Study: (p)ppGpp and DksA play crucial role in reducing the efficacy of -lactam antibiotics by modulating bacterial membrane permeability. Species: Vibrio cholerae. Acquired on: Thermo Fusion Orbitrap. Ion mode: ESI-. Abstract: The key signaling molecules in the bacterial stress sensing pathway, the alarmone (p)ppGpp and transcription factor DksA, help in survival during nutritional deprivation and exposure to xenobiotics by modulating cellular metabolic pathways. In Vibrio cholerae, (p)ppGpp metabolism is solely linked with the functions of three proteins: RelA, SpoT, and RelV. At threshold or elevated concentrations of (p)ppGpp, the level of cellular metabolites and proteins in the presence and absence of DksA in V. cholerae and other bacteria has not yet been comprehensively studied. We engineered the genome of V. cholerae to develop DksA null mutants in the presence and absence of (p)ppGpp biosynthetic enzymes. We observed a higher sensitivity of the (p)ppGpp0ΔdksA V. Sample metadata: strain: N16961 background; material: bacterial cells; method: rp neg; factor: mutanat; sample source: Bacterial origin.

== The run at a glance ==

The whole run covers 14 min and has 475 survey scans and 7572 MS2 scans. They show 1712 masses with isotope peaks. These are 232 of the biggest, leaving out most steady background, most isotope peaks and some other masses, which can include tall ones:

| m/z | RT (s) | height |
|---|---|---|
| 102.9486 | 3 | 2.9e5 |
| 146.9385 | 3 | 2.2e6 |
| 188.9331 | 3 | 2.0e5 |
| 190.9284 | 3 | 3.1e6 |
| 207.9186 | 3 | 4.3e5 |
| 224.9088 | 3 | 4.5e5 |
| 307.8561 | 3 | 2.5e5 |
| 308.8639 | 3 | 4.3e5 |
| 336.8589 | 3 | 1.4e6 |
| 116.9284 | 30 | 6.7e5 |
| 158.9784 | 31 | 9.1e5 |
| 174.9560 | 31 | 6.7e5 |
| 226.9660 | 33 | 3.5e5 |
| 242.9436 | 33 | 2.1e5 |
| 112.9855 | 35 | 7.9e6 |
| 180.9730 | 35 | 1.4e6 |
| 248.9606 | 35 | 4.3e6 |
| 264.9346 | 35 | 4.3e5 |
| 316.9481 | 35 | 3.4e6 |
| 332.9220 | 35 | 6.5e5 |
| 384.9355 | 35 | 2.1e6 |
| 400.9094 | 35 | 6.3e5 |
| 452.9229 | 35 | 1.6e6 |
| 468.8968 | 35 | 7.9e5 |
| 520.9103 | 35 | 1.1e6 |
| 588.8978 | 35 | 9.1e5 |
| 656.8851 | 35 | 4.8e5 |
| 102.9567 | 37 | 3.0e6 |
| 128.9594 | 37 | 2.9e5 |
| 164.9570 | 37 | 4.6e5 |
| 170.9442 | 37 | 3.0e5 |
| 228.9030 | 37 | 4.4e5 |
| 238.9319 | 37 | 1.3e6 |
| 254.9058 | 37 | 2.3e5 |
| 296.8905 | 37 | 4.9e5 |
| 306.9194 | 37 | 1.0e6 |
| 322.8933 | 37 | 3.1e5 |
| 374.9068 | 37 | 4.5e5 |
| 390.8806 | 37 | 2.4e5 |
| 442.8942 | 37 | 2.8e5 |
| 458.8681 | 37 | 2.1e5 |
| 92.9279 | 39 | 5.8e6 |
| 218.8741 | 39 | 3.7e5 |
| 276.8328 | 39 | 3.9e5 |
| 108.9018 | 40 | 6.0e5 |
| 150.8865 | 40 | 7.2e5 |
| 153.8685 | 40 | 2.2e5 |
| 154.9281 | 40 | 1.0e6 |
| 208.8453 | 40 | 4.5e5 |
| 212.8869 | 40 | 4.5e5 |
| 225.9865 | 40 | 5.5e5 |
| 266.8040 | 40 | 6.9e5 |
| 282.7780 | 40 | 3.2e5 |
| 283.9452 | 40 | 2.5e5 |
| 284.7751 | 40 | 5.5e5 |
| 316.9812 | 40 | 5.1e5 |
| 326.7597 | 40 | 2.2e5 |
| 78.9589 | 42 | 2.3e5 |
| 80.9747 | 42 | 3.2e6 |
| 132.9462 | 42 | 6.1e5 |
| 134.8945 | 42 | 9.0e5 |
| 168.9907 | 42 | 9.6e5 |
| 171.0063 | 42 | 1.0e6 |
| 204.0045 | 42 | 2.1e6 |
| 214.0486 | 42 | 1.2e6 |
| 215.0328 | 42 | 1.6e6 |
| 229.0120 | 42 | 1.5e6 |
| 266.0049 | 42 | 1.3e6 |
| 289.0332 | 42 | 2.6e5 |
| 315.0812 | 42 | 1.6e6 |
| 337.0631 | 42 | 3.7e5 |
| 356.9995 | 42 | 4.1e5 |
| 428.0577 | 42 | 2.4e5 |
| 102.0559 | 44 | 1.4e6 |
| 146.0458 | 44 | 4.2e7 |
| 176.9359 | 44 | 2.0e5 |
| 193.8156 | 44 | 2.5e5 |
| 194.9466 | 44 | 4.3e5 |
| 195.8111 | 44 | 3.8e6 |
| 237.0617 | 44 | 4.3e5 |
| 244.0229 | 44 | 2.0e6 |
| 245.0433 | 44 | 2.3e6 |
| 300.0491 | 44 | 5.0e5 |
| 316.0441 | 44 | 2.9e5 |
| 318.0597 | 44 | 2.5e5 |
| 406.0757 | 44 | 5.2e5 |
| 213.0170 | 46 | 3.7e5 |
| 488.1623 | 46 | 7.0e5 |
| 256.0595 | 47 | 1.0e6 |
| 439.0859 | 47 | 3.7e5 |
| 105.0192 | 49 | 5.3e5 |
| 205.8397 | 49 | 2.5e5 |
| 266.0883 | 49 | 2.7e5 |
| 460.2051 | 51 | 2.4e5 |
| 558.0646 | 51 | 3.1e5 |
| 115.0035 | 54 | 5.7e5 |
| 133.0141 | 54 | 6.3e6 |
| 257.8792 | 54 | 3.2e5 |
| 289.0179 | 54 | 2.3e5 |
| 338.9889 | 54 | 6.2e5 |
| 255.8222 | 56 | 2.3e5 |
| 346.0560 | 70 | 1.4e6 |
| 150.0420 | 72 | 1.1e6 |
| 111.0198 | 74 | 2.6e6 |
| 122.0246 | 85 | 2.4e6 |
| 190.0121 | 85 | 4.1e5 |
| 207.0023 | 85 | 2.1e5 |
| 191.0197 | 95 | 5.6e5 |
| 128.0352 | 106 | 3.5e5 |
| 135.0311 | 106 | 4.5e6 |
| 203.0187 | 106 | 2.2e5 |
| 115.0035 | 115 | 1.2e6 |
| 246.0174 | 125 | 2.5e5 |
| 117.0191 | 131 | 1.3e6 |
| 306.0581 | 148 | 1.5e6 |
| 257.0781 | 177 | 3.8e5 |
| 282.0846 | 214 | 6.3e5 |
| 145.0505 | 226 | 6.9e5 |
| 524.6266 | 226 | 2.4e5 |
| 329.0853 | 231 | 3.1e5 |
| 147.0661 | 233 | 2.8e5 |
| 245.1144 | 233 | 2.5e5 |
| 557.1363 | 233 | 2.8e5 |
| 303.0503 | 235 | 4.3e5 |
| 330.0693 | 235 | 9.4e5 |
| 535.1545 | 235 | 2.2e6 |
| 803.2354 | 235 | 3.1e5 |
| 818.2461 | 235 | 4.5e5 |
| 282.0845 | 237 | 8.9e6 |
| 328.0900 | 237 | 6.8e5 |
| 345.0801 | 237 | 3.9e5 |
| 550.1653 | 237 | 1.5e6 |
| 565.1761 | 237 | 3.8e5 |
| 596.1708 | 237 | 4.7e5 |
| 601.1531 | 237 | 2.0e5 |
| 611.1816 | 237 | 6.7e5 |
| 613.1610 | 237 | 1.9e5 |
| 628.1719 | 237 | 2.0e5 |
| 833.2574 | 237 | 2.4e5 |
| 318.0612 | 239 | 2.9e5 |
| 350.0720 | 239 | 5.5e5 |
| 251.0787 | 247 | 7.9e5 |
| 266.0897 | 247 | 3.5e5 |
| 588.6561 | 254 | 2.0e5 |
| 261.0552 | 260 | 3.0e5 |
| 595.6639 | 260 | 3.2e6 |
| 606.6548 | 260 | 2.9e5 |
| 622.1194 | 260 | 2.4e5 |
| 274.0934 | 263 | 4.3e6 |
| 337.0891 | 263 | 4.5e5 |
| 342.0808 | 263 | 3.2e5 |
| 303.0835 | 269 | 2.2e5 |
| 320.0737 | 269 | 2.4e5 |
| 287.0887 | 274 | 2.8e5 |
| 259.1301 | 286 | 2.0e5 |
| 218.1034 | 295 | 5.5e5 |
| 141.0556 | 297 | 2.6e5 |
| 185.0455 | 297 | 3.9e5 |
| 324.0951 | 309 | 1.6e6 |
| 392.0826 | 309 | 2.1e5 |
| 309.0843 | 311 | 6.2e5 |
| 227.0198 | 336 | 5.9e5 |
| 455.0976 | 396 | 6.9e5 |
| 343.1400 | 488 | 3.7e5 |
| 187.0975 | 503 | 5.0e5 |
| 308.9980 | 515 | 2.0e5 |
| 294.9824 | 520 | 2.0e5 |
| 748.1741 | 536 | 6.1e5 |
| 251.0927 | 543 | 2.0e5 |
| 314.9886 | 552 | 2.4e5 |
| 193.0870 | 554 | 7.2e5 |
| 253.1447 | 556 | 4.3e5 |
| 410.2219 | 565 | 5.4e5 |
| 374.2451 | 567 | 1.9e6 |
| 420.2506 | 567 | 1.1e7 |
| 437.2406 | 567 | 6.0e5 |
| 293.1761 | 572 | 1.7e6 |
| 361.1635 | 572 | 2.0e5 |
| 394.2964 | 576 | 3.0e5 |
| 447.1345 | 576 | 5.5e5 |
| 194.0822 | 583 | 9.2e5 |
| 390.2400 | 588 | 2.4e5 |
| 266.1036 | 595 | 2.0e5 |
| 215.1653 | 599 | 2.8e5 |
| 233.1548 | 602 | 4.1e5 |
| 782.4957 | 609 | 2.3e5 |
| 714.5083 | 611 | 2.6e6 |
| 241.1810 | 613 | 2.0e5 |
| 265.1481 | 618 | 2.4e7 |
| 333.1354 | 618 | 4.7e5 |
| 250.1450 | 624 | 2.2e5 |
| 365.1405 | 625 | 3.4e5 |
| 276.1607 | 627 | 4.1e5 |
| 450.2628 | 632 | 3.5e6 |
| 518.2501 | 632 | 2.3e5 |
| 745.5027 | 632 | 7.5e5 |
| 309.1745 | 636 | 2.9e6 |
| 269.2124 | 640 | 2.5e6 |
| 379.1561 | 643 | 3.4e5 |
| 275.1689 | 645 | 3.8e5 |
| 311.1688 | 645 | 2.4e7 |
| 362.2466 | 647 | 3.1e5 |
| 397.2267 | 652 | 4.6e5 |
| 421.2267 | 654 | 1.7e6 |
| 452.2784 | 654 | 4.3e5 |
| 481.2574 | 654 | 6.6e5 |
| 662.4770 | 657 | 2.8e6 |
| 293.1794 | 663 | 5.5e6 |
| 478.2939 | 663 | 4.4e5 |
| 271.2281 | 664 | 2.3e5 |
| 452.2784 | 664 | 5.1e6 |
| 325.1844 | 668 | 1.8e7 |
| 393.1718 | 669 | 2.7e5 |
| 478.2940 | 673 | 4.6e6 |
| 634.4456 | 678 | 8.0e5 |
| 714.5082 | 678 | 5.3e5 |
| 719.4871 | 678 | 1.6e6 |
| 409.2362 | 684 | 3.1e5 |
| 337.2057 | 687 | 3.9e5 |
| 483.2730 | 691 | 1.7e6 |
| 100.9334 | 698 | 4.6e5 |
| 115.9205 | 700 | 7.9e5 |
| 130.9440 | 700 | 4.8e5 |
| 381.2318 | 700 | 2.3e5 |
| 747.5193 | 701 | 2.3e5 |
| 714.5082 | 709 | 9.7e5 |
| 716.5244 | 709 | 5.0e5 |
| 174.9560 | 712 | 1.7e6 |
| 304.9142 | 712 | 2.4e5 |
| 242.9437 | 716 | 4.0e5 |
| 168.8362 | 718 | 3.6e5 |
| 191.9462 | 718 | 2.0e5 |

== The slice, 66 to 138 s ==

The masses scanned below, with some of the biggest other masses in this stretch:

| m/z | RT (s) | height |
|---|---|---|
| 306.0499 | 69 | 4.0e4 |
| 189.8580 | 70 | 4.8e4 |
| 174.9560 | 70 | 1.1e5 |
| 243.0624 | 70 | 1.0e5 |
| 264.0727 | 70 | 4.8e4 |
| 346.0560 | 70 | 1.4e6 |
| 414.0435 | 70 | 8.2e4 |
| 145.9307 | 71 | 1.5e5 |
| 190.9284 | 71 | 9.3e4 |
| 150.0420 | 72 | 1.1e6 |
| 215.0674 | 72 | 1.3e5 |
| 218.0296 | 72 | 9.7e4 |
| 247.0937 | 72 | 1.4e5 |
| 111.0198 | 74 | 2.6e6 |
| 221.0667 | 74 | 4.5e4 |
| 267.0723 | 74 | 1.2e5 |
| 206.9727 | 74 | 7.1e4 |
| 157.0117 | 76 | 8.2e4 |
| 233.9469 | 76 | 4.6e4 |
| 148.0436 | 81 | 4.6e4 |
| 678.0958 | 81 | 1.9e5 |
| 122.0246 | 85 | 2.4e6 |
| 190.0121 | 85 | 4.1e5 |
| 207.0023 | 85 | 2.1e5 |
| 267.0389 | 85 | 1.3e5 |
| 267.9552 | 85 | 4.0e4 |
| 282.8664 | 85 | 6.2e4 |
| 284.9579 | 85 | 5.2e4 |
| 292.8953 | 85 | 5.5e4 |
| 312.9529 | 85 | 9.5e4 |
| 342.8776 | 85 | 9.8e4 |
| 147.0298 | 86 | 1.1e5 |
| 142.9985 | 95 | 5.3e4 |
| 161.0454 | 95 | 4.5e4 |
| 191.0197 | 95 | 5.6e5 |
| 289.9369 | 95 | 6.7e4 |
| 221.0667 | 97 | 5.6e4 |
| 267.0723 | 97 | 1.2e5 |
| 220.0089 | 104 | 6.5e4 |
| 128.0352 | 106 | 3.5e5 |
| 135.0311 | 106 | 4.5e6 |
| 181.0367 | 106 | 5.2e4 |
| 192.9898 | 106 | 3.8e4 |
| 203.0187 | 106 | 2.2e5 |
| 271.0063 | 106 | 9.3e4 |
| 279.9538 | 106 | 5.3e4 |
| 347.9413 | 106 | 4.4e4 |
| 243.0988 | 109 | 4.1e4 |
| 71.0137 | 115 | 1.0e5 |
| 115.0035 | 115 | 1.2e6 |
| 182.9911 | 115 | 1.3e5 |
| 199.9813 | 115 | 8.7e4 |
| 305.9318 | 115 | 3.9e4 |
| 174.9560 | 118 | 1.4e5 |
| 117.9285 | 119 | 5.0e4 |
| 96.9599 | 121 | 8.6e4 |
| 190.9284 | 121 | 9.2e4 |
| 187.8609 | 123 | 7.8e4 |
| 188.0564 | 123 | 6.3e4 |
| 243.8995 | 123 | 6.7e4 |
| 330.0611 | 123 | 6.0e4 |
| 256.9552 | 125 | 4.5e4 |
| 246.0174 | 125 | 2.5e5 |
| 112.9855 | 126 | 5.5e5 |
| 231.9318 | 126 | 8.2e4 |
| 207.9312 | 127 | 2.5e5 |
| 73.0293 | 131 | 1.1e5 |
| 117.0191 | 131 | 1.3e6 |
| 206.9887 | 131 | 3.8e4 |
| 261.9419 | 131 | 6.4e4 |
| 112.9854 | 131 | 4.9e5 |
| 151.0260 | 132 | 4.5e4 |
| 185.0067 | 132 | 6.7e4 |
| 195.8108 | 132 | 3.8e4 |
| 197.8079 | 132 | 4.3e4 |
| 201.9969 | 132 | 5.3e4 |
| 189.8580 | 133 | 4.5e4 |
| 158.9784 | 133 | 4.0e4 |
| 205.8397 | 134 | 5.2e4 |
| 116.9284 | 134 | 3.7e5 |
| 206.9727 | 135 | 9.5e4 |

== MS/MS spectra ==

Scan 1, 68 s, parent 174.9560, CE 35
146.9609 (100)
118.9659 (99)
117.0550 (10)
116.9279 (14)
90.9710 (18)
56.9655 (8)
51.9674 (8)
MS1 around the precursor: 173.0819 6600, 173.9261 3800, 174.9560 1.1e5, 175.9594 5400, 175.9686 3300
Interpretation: Likely calcium adduct ion: CaC3H3O6-. Confidence 0.89.

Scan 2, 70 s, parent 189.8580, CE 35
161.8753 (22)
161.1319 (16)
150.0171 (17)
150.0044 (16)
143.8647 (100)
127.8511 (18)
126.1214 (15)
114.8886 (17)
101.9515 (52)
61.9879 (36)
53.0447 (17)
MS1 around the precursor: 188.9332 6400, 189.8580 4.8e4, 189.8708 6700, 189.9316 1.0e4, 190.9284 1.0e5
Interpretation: Reads as inorganic or metal-containing ion. Confidence 0.80.

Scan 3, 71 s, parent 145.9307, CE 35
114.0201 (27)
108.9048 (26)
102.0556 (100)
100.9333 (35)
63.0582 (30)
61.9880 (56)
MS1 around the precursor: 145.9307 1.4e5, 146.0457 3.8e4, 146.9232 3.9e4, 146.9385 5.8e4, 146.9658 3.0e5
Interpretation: Reads as inorganic or metal-containing ion. This scan alone may not settle the call. Confidence 0.78.

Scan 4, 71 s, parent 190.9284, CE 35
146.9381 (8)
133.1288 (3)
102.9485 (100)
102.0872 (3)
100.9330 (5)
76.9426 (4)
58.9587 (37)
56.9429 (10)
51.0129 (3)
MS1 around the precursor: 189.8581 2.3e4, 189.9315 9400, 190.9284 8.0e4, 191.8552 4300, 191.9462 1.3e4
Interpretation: Reads as inorganic or metal-containing ion. Confidence 0.80.

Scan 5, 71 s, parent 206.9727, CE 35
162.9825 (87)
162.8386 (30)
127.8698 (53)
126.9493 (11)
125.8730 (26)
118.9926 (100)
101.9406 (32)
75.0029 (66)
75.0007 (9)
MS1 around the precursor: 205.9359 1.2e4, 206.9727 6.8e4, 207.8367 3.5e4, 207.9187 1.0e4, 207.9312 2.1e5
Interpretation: Reads as inorganic or metal-containing ion. This scan alone may not settle the call. Confidence 0.78.

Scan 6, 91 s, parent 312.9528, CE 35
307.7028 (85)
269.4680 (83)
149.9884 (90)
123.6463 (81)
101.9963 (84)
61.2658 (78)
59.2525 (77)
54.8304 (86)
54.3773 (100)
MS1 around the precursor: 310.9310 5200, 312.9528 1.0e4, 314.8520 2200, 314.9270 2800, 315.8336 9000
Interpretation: Reads as inorganic or metal-containing ion. This scan alone may not settle the call. Confidence 0.78.

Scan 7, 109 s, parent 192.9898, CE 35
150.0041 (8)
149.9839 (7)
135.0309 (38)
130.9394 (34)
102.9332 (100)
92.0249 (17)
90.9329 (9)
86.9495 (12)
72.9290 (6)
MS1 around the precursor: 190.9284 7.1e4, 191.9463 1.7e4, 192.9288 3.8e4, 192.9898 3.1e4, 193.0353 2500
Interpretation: Reads as inorganic or metal-containing ion. Confidence 0.80. The spectrum may be mixed.

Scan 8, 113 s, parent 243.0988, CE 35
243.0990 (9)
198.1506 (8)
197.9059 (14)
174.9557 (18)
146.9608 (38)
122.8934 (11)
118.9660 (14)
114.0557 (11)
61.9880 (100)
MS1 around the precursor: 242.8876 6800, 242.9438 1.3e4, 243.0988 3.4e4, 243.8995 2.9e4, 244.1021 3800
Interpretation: Losses from the precursor: C5H7NO3 to 114.0557.

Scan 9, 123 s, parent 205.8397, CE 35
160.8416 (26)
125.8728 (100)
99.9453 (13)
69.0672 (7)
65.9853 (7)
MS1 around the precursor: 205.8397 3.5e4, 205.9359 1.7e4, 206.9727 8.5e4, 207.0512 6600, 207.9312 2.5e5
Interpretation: Reads as inorganic or metal-containing ion. This scan alone may not settle the call. Confidence 0.78.

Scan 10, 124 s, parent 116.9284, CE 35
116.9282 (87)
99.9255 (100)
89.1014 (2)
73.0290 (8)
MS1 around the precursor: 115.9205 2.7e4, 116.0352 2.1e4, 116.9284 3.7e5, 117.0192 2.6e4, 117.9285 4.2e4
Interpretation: Reads as inorganic or metal-containing ion. Confidence 0.65.

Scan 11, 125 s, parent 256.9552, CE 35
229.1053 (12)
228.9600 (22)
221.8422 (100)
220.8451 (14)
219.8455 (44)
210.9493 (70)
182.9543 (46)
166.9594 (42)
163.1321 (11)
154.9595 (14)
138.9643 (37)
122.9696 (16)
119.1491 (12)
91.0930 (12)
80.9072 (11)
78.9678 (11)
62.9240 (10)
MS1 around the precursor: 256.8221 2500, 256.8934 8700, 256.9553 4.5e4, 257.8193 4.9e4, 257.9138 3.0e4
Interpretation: Reads as inorganic or metal-containing ion. Confidence 0.80.

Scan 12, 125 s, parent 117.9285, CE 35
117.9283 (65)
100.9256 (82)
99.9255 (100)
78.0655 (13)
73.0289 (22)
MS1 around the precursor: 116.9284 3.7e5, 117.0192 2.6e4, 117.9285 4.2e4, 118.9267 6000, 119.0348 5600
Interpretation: Reads as inorganic or metal-containing ion. Confidence 0.80.

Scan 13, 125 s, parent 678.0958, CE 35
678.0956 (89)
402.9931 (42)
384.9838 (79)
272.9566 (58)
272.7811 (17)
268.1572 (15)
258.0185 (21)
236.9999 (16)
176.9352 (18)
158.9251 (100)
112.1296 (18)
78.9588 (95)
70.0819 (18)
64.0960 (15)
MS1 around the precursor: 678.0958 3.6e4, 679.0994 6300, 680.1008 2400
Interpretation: Assigned product ions: 272.9566 C5H7O9P2-, 78.9588 O3P-. Composition C20H30N3O19P2-; not identified further. Confidence 1.00. Class: Pyrimidine nucleotides.

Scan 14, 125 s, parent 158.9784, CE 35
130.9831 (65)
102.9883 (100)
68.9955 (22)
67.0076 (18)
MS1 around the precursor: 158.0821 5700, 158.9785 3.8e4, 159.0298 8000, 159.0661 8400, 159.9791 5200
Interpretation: Likely magnesium adduct ion: MgC3H3O6-. This scan alone may not settle the call. Confidence 0.84.

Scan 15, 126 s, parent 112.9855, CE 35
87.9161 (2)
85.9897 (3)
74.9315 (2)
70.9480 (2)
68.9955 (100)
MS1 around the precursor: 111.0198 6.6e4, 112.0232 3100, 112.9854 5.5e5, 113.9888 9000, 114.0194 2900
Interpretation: [M-H]- of C2HF3O2; best candidate, uncertain: Trifluoroacetic acid, O=C(O)C(F)(F)F. Confidence 0.60.
Ranked candidates for C2HF3O2 [M-H]-:
  0.60 Trifluoroacetic acid, O=C(O)C(F)(F)F
  0.40 not listed

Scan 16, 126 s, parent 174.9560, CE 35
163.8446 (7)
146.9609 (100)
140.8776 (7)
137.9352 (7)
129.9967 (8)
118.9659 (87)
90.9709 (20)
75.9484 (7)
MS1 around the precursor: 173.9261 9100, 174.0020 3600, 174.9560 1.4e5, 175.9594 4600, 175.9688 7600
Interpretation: Likely calcium adduct ion: CaC3H3O6-. Confidence 0.89.

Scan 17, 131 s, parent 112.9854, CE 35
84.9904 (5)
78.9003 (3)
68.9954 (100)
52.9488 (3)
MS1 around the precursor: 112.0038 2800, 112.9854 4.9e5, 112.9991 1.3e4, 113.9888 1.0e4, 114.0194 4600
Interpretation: [M-H]- of C2HF3O2; best candidate, uncertain: Trifluoroacetic acid, O=C(O)C(F)(F)F. Confidence 0.60.
Ranked candidates for C2HF3O2 [M-H]-:
  0.60 Trifluoroacetic acid, O=C(O)C(F)(F)F
  0.40 not listed

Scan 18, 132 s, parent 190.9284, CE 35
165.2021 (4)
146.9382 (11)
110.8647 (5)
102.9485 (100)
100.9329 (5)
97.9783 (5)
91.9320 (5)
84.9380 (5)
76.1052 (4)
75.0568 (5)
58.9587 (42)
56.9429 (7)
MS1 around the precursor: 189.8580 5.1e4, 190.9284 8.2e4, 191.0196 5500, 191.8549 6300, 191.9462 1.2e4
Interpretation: Reads as inorganic or metal-containing ion. Confidence 0.80.

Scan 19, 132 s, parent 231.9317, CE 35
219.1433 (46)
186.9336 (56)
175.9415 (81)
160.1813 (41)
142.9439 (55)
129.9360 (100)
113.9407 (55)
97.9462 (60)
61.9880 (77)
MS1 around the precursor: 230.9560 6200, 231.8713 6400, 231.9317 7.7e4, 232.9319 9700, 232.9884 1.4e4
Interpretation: Reads as inorganic or metal-containing ion. Confidence 0.80.

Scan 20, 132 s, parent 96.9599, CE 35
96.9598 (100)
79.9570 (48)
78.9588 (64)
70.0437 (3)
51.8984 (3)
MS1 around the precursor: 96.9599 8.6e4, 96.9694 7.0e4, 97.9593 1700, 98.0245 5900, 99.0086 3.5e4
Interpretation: Reads as inorganic or metal-containing ion. Confidence 0.65.

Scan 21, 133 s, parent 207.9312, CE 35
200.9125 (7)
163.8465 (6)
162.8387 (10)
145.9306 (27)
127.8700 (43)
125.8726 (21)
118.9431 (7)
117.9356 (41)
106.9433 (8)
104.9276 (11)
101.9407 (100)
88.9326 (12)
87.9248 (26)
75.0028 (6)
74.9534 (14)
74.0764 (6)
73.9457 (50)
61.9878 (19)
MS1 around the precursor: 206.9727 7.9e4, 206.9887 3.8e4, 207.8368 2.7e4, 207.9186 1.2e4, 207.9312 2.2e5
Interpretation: Reads as inorganic or metal-containing ion. Confidence 0.80.

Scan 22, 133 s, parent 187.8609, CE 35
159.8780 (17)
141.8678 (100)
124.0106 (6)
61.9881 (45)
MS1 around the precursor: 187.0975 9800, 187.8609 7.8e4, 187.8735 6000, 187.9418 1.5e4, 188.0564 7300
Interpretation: Reads as inorganic or metal-containing ion. This scan alone may not settle the call. Confidence 0.78.

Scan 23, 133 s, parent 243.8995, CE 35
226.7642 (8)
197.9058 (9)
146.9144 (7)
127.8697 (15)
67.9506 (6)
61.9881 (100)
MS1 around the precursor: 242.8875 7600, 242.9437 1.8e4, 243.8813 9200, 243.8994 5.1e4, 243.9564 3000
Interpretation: Reads as inorganic or metal-containing ion. Confidence 0.80.

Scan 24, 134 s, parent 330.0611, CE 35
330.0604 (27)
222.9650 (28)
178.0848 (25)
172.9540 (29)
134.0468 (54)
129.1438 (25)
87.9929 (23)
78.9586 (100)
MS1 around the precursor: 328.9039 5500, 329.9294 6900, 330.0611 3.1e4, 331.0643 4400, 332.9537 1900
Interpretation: [M-H]- of C10H14N5O6P; a weak lead is Deoxyadenosine monophosphate, Nc1ncnc2c1ncn2C1CC(O)C(COP(=O)(O)O)O1 or something close to it. Confidence 0.66.
Ranked candidates for C10H14N5O6P [M-H]-:
  0.49 Deoxyadenosine monophosphate, Nc1ncnc2c1ncn2C1CC(O)C(COP(=O)(O)O)O1
  0.04 Nc1ncnc2c1ncn2C1OC(COP(=O)(O)O)CC1O
  0.03 Nc1ncnc2c1ncn2C1CC(OP(=O)(O)O)C(CO)O1
  0.44 not listed

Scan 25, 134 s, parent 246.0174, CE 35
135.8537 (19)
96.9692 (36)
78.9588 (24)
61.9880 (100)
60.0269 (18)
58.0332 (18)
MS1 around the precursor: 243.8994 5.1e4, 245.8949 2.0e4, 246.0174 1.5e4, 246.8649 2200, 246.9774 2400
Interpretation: Fragments: 96.9692 H2O4P-, 78.9588 O3P-. Ion formula probably C8H9NO6P-. Confidence 0.66. The spectrum may be mixed.

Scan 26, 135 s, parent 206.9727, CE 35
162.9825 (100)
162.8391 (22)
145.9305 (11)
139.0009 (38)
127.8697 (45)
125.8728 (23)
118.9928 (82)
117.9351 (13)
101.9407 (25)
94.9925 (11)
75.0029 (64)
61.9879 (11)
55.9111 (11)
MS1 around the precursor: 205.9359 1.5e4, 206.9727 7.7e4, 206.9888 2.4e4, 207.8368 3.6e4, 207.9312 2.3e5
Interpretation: Reads as inorganic or metal-containing ion. Confidence 0.80.

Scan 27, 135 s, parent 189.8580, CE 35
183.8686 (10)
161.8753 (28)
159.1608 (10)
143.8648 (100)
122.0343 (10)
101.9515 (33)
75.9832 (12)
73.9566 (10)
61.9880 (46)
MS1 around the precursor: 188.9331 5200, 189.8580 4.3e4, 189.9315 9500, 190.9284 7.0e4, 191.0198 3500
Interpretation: Reads as inorganic or metal-containing ion. Confidence 0.80.

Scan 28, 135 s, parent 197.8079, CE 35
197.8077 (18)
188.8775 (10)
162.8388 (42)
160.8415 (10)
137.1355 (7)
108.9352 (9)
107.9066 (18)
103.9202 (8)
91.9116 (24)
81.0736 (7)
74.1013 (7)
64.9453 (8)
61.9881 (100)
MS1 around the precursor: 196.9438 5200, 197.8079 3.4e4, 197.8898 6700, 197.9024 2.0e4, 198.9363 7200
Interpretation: Reads as inorganic or metal-containing ion. Confidence 0.80. The spectrum may be mixed.

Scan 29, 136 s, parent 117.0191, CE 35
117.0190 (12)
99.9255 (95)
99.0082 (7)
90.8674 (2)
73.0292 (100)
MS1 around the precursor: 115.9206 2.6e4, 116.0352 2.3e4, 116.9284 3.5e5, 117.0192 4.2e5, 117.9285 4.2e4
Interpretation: Fragments: 99.0082 C4H3O3-, 73.0292 C3H5O2-. Likely Succinic acid, O=C(O)CCC(=O)O (C4H6O4, [M-H]-). Confidence 0.75.
Ranked candidates for C4H6O4 [M-H]-:
  0.75 Succinic acid, O=C(O)CCC(=O)O
  0.25 not listed

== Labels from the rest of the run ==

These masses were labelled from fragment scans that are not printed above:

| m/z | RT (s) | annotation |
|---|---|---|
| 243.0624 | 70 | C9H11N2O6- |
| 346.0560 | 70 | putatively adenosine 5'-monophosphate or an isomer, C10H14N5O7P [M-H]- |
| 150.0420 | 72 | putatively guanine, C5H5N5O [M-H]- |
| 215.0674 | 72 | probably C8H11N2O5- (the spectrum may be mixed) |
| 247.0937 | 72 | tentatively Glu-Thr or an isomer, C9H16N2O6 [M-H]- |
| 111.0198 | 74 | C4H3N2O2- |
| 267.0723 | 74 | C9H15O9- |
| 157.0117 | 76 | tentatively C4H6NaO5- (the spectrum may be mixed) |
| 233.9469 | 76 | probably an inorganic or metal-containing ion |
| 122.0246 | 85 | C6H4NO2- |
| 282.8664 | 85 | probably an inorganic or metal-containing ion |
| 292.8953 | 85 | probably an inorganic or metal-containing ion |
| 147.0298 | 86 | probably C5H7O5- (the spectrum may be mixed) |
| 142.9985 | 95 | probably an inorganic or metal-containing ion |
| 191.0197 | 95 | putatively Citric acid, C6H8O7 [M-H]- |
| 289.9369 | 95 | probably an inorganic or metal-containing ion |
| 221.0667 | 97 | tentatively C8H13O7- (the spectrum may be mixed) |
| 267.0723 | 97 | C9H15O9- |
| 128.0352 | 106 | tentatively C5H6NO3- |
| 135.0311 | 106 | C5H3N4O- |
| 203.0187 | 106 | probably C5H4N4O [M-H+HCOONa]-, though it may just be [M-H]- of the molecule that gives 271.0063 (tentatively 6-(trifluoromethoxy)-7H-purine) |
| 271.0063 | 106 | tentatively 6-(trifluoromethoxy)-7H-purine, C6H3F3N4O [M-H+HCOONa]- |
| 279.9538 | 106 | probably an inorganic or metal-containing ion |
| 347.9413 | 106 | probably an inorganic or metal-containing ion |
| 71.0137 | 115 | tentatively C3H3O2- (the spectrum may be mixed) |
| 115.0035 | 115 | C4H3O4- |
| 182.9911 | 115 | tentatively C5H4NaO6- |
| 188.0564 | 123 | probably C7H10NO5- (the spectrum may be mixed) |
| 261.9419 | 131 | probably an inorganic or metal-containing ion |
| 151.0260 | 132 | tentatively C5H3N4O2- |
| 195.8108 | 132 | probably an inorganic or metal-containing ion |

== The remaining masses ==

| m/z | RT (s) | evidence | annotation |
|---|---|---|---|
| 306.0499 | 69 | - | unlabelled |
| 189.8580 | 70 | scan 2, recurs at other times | probably an inorganic or metal-containing ion (perhaps background, or a peak's tail) |
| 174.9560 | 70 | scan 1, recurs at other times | probably a calcium adduct ion (perhaps background, or a peak's tail) |
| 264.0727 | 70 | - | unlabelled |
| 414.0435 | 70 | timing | probably [M-H+HCOONa]- of the molecule that gives 346.0560 (putatively adenosine 5'-monophosphate or an isomer) |
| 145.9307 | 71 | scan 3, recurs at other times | probably an inorganic or metal-containing ion (perhaps background, or a peak's tail) |
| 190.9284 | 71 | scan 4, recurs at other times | probably an inorganic or metal-containing ion (perhaps background, or a peak's tail) |
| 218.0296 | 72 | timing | probably [M-H+HCOONa]- of the molecule that gives 150.0420 (putatively guanine) |
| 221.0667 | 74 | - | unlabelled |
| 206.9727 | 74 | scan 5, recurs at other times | probably an inorganic or metal-containing ion (perhaps background, or a peak's tail) |
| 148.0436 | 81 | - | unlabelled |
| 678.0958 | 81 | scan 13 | C20H30N3O19P2- |
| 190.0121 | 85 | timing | probably [M-H+HCOONa]- of the molecule that gives 122.0246 (C6H5NO2) |
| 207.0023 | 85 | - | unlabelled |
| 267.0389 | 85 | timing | probably [2M+Na-2H]- of the molecule that gives 122.0246 (C6H5NO2) |
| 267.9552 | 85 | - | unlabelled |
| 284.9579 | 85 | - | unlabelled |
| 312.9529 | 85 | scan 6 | probably an inorganic or metal-containing ion |
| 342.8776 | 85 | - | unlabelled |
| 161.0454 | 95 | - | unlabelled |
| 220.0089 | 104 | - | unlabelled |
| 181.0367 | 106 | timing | probably [M+HCOO]- of the molecule that gives 135.0311 (C5H4N4O) |
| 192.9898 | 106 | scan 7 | probably an inorganic or metal-containing ion |
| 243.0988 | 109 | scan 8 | unlabelled |
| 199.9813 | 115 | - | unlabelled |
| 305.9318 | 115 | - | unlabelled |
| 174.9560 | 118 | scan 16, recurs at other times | probably a calcium adduct ion (perhaps background, or a peak's tail) |
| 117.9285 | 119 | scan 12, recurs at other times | probably an inorganic or metal-containing ion (perhaps background, or a peak's tail) |
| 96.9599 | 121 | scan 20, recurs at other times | probably an inorganic or metal-containing ion (perhaps background, or a peak's tail) |
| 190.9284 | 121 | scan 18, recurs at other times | probably an inorganic or metal-containing ion (perhaps background, or a peak's tail) |
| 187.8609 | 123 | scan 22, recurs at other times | probably an inorganic or metal-containing ion (perhaps background, or a peak's tail) |
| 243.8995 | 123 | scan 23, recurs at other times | probably an inorganic or metal-containing ion (perhaps background, or a peak's tail) |
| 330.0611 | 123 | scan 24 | tentatively Deoxyadenosine monophosphate or an isomer, C10H14N5O6P [M-H]- |
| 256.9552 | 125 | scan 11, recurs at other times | probably an inorganic or metal-containing ion (perhaps background, or a peak's tail) |
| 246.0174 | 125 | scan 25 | tentatively C8H9NO6P- (the spectrum may be mixed) |
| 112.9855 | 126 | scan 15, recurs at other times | tentatively Trifluoroacetic acid, C2HF3O2 [M-H]-, usually a lab contaminant (perhaps background, or a peak's tail) |
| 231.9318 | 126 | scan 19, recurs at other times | probably an inorganic or metal-containing ion (perhaps background, or a peak's tail) |
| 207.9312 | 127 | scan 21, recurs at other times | probably an inorganic or metal-containing ion (perhaps background, or a peak's tail) |
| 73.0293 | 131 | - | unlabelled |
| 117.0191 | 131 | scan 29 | likely Succinic acid, C4H6O4 [M-H]- |
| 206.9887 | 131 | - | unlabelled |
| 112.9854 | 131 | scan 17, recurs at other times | tentatively Trifluoroacetic acid, C2HF3O2 [M-H]-, usually a lab contaminant (perhaps background, or a peak's tail) |
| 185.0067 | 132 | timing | probably [M-H+HCOONa]- of the molecule that gives 117.0191 (likely Succinic acid) |
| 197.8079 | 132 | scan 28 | probably an inorganic or metal-containing ion |
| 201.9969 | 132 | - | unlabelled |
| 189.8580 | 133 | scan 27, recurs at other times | probably an inorganic or metal-containing ion (perhaps background, or a peak's tail) |
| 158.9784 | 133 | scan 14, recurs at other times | probably a magnesium adduct ion (perhaps background, or a peak's tail) |
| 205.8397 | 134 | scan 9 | probably an inorganic or metal-containing ion |
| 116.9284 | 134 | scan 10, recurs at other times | probably an inorganic or metal-containing ion (perhaps background, or a peak's tail) |
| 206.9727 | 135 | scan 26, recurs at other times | probably an inorganic or metal-containing ion (perhaps background, or a peak's tail) |

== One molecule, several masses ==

- At 70 s, 2 masses probably come from one molecule, putatively adenosine 5'-monophosphate or an isomer (C10H14N5O7P): 346.0560 [M-H]- and 414.0435 [M-H+HCOONa]-.
- At 72 s, 2 masses probably come from one molecule, putatively guanine (C5H5N5O): 150.0420 [M-H]- and 218.0296 [M-H+HCOONa]-.
- At 85 s, 3 masses probably come from one molecule, C6H5NO2: 122.0246 [M-H]-, 190.0121 [M-H+HCOONa]- and 267.0389 [2M+Na-2H]-.
- At 106 s, 2 masses probably come from one molecule, C5H4N4O: 135.0311 [M-H]- and 181.0367 [M+HCOO]-.
- At 131 s, 2 masses probably come from one molecule, likely Succinic acid (C4H6O4): 117.0191 [M-H]- and 185.0067 [M-H+HCOONa]-.